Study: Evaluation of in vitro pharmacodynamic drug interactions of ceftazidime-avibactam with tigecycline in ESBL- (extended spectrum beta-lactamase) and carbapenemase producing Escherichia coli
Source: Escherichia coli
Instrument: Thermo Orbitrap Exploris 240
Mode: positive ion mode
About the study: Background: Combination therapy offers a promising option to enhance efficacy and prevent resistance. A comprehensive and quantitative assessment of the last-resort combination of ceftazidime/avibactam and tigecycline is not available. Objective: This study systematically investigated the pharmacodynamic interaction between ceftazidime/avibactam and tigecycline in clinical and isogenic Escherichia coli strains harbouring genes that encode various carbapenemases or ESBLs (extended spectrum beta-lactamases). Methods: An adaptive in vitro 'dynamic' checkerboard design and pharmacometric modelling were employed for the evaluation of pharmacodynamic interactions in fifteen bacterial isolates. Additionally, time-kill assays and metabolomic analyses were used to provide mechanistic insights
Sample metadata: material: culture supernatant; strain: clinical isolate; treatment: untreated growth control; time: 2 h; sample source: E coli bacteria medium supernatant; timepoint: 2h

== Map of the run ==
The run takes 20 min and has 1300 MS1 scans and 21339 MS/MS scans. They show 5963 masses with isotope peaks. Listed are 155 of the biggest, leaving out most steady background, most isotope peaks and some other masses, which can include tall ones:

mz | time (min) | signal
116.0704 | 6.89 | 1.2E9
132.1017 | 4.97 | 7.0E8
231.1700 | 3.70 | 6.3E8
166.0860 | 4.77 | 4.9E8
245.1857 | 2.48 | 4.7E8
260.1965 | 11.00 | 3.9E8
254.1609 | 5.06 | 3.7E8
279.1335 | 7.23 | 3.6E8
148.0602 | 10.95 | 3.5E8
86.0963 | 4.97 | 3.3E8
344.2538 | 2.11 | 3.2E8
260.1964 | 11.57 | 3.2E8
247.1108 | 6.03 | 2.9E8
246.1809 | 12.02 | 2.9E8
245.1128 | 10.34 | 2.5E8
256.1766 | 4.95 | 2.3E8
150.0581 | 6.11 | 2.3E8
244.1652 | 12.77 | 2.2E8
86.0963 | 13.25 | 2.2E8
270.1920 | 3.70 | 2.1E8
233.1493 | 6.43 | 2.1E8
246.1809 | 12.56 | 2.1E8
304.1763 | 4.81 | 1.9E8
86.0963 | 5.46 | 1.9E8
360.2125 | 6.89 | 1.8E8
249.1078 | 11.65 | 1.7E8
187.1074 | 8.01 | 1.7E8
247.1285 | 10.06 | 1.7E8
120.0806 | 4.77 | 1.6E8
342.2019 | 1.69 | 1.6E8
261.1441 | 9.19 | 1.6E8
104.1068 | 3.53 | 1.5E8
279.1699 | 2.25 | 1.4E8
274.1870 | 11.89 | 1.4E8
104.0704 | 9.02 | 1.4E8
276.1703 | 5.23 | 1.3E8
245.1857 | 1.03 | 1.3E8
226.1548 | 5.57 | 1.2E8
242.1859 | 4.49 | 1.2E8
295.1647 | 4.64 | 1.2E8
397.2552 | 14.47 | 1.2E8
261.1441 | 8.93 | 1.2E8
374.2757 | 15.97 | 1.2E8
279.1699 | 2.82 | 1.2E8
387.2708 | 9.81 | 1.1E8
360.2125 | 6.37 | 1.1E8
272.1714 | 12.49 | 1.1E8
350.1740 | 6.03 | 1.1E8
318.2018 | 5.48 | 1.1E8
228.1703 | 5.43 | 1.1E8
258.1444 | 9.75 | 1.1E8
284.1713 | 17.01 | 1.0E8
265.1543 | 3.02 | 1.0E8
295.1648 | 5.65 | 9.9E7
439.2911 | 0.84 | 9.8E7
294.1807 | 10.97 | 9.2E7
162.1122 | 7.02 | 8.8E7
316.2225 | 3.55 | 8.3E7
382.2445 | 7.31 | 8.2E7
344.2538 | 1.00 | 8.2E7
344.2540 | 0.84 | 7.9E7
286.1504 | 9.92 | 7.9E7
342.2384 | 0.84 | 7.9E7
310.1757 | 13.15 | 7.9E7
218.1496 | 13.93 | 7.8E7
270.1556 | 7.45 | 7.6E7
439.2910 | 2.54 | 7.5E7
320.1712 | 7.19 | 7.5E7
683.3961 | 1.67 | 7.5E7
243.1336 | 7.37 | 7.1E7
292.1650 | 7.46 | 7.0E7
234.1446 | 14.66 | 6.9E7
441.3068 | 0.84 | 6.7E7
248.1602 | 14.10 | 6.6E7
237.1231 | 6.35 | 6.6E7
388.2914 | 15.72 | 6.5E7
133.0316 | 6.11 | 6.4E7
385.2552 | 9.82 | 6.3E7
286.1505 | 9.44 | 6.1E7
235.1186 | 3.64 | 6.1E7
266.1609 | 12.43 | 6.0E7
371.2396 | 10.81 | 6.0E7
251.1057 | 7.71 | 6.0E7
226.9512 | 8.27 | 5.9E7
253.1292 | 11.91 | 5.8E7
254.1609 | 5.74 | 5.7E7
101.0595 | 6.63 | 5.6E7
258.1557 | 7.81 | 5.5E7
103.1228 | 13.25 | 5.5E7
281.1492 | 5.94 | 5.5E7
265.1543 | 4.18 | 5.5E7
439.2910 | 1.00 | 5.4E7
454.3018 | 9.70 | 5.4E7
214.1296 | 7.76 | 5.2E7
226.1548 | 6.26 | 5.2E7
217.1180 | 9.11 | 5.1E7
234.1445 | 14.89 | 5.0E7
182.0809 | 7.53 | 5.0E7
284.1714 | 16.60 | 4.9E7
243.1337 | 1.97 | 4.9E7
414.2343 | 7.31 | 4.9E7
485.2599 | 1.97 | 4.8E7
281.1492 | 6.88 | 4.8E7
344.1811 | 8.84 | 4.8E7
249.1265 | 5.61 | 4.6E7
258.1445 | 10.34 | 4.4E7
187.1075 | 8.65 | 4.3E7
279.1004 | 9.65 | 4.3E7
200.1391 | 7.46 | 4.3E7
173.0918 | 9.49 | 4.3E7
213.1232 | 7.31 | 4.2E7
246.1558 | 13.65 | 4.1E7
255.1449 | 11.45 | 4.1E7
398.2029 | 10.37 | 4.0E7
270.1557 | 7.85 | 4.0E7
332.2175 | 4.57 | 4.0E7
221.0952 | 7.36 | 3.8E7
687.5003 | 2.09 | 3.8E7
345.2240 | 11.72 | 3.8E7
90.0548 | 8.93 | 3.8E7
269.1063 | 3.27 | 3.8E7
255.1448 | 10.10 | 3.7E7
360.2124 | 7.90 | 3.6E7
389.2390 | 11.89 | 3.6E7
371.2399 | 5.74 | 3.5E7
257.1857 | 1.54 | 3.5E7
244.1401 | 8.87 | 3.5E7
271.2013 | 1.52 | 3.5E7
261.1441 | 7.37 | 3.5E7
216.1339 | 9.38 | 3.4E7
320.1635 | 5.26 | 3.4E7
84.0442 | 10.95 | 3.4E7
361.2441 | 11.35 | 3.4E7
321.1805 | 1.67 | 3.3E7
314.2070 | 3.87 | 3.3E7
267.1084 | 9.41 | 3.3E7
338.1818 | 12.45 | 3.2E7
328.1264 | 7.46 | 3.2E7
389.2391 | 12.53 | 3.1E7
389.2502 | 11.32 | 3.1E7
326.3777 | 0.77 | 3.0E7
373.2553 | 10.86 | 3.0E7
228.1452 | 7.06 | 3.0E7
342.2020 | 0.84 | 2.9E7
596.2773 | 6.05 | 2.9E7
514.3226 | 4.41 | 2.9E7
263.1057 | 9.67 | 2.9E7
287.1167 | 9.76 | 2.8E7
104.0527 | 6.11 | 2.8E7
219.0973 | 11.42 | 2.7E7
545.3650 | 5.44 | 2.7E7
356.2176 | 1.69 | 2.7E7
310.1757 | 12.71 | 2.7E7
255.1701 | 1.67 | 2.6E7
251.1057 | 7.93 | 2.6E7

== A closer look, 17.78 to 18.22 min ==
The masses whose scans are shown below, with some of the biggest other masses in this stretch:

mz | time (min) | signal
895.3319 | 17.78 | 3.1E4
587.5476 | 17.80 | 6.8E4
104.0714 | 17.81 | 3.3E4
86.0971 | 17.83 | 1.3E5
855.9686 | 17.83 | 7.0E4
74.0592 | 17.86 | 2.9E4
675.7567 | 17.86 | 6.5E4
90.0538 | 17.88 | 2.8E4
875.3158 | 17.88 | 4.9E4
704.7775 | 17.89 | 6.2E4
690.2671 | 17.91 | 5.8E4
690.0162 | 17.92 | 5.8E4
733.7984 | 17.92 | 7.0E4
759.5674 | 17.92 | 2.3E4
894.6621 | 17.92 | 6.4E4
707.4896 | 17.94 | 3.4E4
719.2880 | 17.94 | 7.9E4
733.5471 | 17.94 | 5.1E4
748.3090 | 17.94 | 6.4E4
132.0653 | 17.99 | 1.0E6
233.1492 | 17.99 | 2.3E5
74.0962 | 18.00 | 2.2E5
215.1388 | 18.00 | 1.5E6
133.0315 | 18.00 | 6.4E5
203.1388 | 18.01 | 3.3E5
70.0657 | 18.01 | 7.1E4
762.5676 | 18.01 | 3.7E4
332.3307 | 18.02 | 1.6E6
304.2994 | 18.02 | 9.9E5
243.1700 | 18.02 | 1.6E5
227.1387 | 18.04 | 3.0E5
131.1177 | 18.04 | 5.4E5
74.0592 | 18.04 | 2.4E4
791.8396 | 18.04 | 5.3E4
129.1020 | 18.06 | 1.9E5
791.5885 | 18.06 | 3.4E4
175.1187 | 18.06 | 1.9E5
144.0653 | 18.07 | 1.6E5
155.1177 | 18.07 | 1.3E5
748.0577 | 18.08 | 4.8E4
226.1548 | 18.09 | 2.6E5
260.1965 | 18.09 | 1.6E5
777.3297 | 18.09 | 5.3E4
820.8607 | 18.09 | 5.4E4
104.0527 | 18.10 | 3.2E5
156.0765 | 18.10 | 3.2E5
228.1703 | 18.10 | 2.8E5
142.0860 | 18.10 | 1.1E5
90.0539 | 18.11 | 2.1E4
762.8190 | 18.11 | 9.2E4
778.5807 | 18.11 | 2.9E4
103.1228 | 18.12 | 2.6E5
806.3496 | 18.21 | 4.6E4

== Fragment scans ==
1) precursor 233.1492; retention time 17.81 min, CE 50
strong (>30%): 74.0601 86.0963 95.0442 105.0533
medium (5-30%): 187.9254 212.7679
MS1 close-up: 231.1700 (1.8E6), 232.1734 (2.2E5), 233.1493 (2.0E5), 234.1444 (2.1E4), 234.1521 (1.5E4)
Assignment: Best ion formula, uncertain: C10H21N2O4+. Likely class: Carboxylic acids and derivatives.

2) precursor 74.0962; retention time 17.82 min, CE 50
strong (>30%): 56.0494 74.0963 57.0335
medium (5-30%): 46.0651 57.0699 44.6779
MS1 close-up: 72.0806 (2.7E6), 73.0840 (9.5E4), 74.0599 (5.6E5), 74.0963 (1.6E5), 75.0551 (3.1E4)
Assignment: Likely formula C4H11N ([M+H]+, ion C4H12N+). The spectrum may be mixed.

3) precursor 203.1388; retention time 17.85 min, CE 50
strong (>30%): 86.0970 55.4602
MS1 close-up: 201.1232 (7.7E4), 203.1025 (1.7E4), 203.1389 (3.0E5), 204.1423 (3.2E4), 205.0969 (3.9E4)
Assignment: Likely formula C9H18N2O3 ([M+H]+, ion C9H19N2O3+). Likely class: Carboxylic acids and derivatives. This scan alone may not settle the call.
Possible structures for C9H18N2O3 [M+H]+ (probability): Ala-Leu, CC(C)CC(NC(=O)C(C)N)C(=O)O (0.31); Ala-Ile, CCC(C)C(NC(=O)C(C)N)C(=O)O (0.05); Leu-ala, CC(C)CC(N)C(=O)NC(C)C(=O)O (0.05); none of these (0.59)

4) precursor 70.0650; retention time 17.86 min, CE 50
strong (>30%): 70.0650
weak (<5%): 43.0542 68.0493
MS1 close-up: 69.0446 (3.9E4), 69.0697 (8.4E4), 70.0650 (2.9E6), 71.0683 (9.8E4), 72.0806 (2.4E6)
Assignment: Ion formula C4H8N+; adduct and structure open.

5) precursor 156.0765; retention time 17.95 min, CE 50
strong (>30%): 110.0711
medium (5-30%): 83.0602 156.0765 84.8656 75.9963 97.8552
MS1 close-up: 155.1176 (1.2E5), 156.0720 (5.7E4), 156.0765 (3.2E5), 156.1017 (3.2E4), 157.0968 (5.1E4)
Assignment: Ion formula C6H10N3O2+; adduct and structure open.

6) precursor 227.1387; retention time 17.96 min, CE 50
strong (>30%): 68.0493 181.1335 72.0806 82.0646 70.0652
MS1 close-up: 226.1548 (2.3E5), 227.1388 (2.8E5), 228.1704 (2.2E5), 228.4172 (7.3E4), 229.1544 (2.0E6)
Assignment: Likely formula C11H18N2O3 ([M+H]+, ion C11H19N2O3+). Likely class: Carboxylic acids and derivatives.
Possible structures for C11H18N2O3 [M+H]+ (probability): CC(C)C(NC(=O)C1=NCCCC1)C(=O)O (in silico) (0.10); none of these (0.90)

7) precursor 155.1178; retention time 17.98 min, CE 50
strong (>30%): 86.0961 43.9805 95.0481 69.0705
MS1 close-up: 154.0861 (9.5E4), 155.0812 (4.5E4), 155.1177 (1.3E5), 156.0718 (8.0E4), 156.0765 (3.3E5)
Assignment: Ion formula C8H15N2O+; adduct and structure open.

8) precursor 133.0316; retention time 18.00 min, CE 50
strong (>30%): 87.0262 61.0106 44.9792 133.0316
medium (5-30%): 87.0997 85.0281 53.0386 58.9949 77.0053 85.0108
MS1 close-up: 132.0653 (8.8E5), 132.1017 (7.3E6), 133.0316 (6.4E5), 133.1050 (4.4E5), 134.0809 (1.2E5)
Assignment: Ion formula C5H9O2S+; adduct and structure open.

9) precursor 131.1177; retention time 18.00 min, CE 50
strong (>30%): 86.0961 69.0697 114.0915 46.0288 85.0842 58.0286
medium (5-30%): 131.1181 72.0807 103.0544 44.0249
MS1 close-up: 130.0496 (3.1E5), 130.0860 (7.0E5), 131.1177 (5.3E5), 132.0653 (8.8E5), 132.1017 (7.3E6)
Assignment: Likely formula C6H14N2O ([M+H]+, ion C6H15N2O+). Likely class: Carboxylic acids and derivatives.
Possible structures for C6H14N2O [M+H]+ (probability): N-(5-aminopentyl)formamide, NCCCCCNC=O (0.45); none of these (0.55)

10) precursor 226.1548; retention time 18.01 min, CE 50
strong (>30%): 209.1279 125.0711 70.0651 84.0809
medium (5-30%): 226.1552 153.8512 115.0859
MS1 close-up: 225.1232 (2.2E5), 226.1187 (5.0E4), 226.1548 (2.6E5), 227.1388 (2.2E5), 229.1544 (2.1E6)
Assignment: Likely formula C11H19N3O2 ([M+H]+, ion C11H20N3O2+). Likely class: Carboxylic acids and derivatives.

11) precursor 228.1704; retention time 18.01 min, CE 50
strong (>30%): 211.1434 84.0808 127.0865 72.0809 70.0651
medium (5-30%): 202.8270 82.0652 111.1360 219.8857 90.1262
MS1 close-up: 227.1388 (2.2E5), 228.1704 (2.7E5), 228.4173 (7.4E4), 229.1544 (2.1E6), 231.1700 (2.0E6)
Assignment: Ion formula C11H22N3O2+; adduct and structure open.

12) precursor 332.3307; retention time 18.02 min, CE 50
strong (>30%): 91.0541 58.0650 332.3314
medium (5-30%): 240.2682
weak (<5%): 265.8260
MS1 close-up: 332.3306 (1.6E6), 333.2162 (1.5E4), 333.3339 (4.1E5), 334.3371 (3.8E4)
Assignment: Ion formula C23H42N+; adduct and structure open. Likely class: Benzene and substituted derivatives.

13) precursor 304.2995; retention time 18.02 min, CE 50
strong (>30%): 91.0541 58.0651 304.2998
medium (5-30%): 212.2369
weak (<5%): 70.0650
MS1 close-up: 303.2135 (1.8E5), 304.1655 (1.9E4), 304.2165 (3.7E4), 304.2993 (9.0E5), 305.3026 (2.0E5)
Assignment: [M]+ of C21H38N: Benzododecinium, CCCCCCCCCCCC[N+](C)(C)Cc1ccccc1, or an isomer much like it. Likely class: Benzene and substituted derivatives.

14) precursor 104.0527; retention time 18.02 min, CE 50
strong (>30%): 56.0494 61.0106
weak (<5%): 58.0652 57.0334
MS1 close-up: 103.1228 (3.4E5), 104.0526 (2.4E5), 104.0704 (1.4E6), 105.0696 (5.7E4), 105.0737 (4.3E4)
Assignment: Ion formula C4H10NS+; adduct and structure open. May be an in-source fragment.

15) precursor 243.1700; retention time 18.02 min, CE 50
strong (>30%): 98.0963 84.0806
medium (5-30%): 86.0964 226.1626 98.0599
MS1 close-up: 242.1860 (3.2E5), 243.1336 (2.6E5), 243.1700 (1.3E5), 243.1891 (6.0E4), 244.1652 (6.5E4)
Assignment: Ion formula C12H23N2O3+; adduct and structure open.

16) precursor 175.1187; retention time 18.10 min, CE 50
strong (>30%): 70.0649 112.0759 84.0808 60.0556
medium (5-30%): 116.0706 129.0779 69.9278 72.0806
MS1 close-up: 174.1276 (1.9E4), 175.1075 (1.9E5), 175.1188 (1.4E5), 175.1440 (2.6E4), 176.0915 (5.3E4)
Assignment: [M+H]+ of C6H14N4O2, probably Arginine, NC(N)=NCCCC(N)C(=O)O. Likely class: Carboxylic acids and derivatives. The spectrum may be mixed.
Possible structures for C6H14N4O2 [M+H]+ (probability): Arginine, NC(N)=NCCCC(N)C(=O)O (0.74); none of these (0.26)

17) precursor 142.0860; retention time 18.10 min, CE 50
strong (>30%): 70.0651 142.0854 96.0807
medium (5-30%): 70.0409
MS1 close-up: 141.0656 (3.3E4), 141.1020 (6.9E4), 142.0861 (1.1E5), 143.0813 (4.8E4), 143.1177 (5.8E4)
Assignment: Likely formula C7H11NO2 ([M+H]+, ion C7H12NO2+).

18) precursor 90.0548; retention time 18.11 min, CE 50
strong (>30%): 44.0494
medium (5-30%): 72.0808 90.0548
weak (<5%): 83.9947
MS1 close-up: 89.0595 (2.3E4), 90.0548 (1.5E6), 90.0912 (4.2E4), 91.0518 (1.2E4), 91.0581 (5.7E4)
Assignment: Likely formula C3H7NO2 ([M+H]+, ion C3H8NO2+).
Possible structures for C3H7NO2 [M+H]+ (probability): Alanine, CC(N)C(=O)O (0.34); none of these (0.66)

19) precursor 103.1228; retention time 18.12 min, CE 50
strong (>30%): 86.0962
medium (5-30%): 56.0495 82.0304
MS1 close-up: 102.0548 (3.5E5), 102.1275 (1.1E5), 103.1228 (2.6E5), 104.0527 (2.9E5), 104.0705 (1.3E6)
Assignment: Likely formula C5H14N2 ([M+H]+, ion C5H15N2+). Likely class: Organonitrogen compounds.
Possible structures for C5H14N2 [M+H]+ (probability): Cadaverine, NCCCCCN (0.34); Dimethylaminopropylamine, CN(C)CCCN (0.05); N-Isopropylethylenediamine, CC(C)NCCN (0.04); none of these (0.57)

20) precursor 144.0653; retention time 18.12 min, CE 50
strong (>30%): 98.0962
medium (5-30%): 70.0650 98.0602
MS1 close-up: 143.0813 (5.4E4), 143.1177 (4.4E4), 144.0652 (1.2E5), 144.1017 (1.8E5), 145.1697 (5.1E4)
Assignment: Likely formula C6H9NO3 ([M+H]+, ion C6H10NO3+). Much of the strong signal is not assigned to this ion. The spectrum may be mixed.

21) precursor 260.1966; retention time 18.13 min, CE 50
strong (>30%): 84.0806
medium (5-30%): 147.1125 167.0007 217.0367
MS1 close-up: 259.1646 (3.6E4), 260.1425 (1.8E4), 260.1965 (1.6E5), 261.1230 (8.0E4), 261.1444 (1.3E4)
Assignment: Best ion formula, uncertain: C12H26N3O3+. Likely class: Carboxylic acids and derivatives.

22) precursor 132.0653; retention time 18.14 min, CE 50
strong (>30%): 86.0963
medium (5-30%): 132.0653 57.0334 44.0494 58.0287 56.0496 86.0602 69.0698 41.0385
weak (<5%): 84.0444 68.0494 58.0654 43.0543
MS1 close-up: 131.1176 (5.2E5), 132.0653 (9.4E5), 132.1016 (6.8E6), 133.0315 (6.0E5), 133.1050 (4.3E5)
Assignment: Ion formula C5H10NO3+; adduct and structure open. Much of the strong signal is not assigned to this ion. The spectrum may be mixed.

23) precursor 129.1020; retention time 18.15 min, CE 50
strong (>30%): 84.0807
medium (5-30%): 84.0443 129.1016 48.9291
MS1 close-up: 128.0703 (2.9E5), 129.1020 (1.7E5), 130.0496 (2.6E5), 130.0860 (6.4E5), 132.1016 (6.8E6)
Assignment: Likely formula C6H12N2O ([M+H]+, ion C6H13N2O+).
Possible structures for C6H12N2O [M+H]+ (probability): NC1CCCCNC1=O (0.18); none of these (0.82)

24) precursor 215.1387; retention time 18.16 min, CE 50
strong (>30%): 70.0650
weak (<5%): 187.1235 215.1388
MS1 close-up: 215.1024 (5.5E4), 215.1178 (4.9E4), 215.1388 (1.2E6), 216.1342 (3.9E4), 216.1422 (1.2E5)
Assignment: [M+H]+ of C10H18N2O3; probably H-Pro-Val-OH, CC(C)C(NC(=O)C1CCCN1)C(=O)O or a near isomer. Likely class: Carboxylic acids and derivatives.

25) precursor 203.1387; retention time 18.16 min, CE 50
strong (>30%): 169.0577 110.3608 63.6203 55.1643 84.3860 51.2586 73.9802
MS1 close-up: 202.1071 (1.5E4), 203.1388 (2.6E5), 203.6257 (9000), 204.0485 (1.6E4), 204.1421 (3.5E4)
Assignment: Ion formula C9H19N2O3+; adduct and structure open. This scan alone may not settle the call. Much of the strong signal is not assigned to this ion.

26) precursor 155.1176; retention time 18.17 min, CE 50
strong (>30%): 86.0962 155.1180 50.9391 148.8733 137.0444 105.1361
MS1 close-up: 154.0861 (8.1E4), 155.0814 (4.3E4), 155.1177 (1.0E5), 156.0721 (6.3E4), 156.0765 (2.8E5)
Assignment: Likely formula C8H14N2O ([M+H]+, ion C8H15N2O+). Much of the strong signal is not assigned to this ion.

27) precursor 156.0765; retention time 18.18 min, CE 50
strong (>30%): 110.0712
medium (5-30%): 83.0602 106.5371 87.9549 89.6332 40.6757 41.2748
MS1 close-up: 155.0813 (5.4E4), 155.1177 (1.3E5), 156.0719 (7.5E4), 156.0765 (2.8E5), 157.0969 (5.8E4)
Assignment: [M+H]+ of C6H9N3O2; best candidate, uncertain: histidine, NC(Cc1c[nH]cn1)C(=O)O. Likely class: Carboxylic acids and derivatives.
Possible structures for C6H9N3O2 [M+H]+ (probability): histidine, NC(Cc1c[nH]cn1)C(=O)O (0.55); none of these (0.45)

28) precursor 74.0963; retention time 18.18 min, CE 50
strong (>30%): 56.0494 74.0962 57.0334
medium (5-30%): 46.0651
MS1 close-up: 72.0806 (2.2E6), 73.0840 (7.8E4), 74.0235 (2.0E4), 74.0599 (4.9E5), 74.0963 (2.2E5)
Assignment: Likely formula C4H11N ([M+H]+, ion C4H12N+). The spectrum may be mixed.

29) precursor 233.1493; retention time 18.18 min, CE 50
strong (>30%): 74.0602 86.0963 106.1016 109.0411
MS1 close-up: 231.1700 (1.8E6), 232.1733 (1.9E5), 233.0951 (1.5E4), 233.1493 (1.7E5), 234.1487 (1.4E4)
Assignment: Likely formula C10H20N2O4 ([M+H]+, ion C10H21N2O4+). Likely class: Carboxylic acids and derivatives.

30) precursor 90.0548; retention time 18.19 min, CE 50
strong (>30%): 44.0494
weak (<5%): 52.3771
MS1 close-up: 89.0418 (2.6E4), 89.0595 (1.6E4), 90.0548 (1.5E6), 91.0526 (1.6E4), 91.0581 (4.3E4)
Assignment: Ion formula C3H8NO2+; adduct and structure open. This scan alone may not settle the call.
Possible structures for C3H7NO2 [M+H]+ (probability): Alanine, CC(N)C(=O)O (0.10); beta-Alanine, NCCC(=O)O (0.03); Sarcosine, CNCC(=O)O (0.03); none of these (0.84)

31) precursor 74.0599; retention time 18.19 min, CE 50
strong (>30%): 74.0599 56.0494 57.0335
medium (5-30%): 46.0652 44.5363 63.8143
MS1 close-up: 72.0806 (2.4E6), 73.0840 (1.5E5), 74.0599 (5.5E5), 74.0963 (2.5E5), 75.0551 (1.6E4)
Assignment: Likely formula C3H7NO ([M+H]+, ion C3H8NO+).
Possible structures for C3H7NO [M+H]+ (probability): Aminoacetone, CC(=O)CN (0.39); Propanamide, CCC(N)=O (0.09); 2-aminoprop-2-en-1-ol, C=C(N)CO (0.03); none of these (0.49)

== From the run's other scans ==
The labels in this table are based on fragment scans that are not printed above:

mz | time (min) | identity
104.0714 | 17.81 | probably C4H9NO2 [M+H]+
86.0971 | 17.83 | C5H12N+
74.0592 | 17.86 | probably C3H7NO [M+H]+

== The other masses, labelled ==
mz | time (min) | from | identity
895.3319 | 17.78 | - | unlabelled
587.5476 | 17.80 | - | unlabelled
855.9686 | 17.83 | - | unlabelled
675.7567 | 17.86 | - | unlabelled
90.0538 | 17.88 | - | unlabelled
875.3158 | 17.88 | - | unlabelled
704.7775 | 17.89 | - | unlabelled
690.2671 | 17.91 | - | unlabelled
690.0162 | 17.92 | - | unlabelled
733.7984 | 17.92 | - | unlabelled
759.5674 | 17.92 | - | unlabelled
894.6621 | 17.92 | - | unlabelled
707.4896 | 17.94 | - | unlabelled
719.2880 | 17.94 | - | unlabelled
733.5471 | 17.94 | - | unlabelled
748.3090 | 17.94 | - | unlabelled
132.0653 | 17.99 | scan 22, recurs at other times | probably C5H10NO3+ (the spectrum may be mixed) (perhaps background, or a peak's tail)
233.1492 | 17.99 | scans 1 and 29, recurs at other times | probably C10H20N2O4 [M+H]+ (perhaps background, or a peak's tail)
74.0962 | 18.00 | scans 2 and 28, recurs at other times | probably C4H11N [M+H]+ (the spectrum may be mixed) (perhaps background, or a peak's tail)
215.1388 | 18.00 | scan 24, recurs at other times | likely H-Pro-Val-OH or an isomer, C10H18N2O3 [M+H]+ (perhaps background, or a peak's tail)
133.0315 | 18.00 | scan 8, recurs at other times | C5H9O2S+ (perhaps background, or a peak's tail)
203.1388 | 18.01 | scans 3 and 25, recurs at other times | probably C9H18N2O3 [M+H]+ (perhaps background, or a peak's tail)
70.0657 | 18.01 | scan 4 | C4H8N+
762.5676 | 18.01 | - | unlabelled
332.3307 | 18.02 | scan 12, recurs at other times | C23H42N+ (perhaps background, or a peak's tail)
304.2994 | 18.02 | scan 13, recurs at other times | Benzododecinium or an isomer, C21H38N [M]+, usually a lab contaminant (perhaps background, or a peak's tail)
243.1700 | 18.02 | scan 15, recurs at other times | C12H23N2O3+ (perhaps background, or a peak's tail)
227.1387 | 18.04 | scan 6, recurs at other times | probably C11H18N2O3 [M+H]+ (perhaps background, or a peak's tail)
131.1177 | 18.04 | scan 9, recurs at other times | probably C6H14N2O [M+H]+ (perhaps background, or a peak's tail)
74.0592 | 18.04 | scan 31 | probably C3H7NO [M+H]+
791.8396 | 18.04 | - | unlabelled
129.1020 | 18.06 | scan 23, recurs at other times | probably C6H12N2O [M+H]+ (perhaps background, or a peak's tail)
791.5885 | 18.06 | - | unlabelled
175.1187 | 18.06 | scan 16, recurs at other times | likely Arginine, C6H14N4O2 [M+H]+ (the spectrum may be mixed) (perhaps background, or a peak's tail)
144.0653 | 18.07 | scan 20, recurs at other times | probably C6H9NO3 [M+H]+ (the spectrum may be mixed) (perhaps background, or a peak's tail)
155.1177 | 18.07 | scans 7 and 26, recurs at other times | probably C8H14N2O [M+H]+ (the spectrum may be mixed) (perhaps background, or a peak's tail)
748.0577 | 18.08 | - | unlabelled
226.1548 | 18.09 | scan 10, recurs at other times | probably C11H19N3O2 [M+H]+ (perhaps background, or a peak's tail)
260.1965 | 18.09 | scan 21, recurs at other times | tentatively C12H26N3O3+ (perhaps background, or a peak's tail)
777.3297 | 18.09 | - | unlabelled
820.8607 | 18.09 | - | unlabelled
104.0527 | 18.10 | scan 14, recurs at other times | C4H10NS+ (perhaps background, or a peak's tail)
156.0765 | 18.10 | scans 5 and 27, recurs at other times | tentatively histidine, C6H9N3O2 [M+H]+ (perhaps background, or a peak's tail)
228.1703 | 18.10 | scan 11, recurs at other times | C11H22N3O2+ (perhaps background, or a peak's tail)
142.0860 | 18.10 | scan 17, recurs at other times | probably C7H11NO2 [M+H]+ (perhaps background, or a peak's tail)
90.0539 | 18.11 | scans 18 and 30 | probably C3H7NO2 [M+H]+
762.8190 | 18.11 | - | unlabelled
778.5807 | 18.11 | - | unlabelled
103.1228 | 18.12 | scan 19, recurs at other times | probably C5H14N2 [M+H]+ (perhaps background, or a peak's tail)
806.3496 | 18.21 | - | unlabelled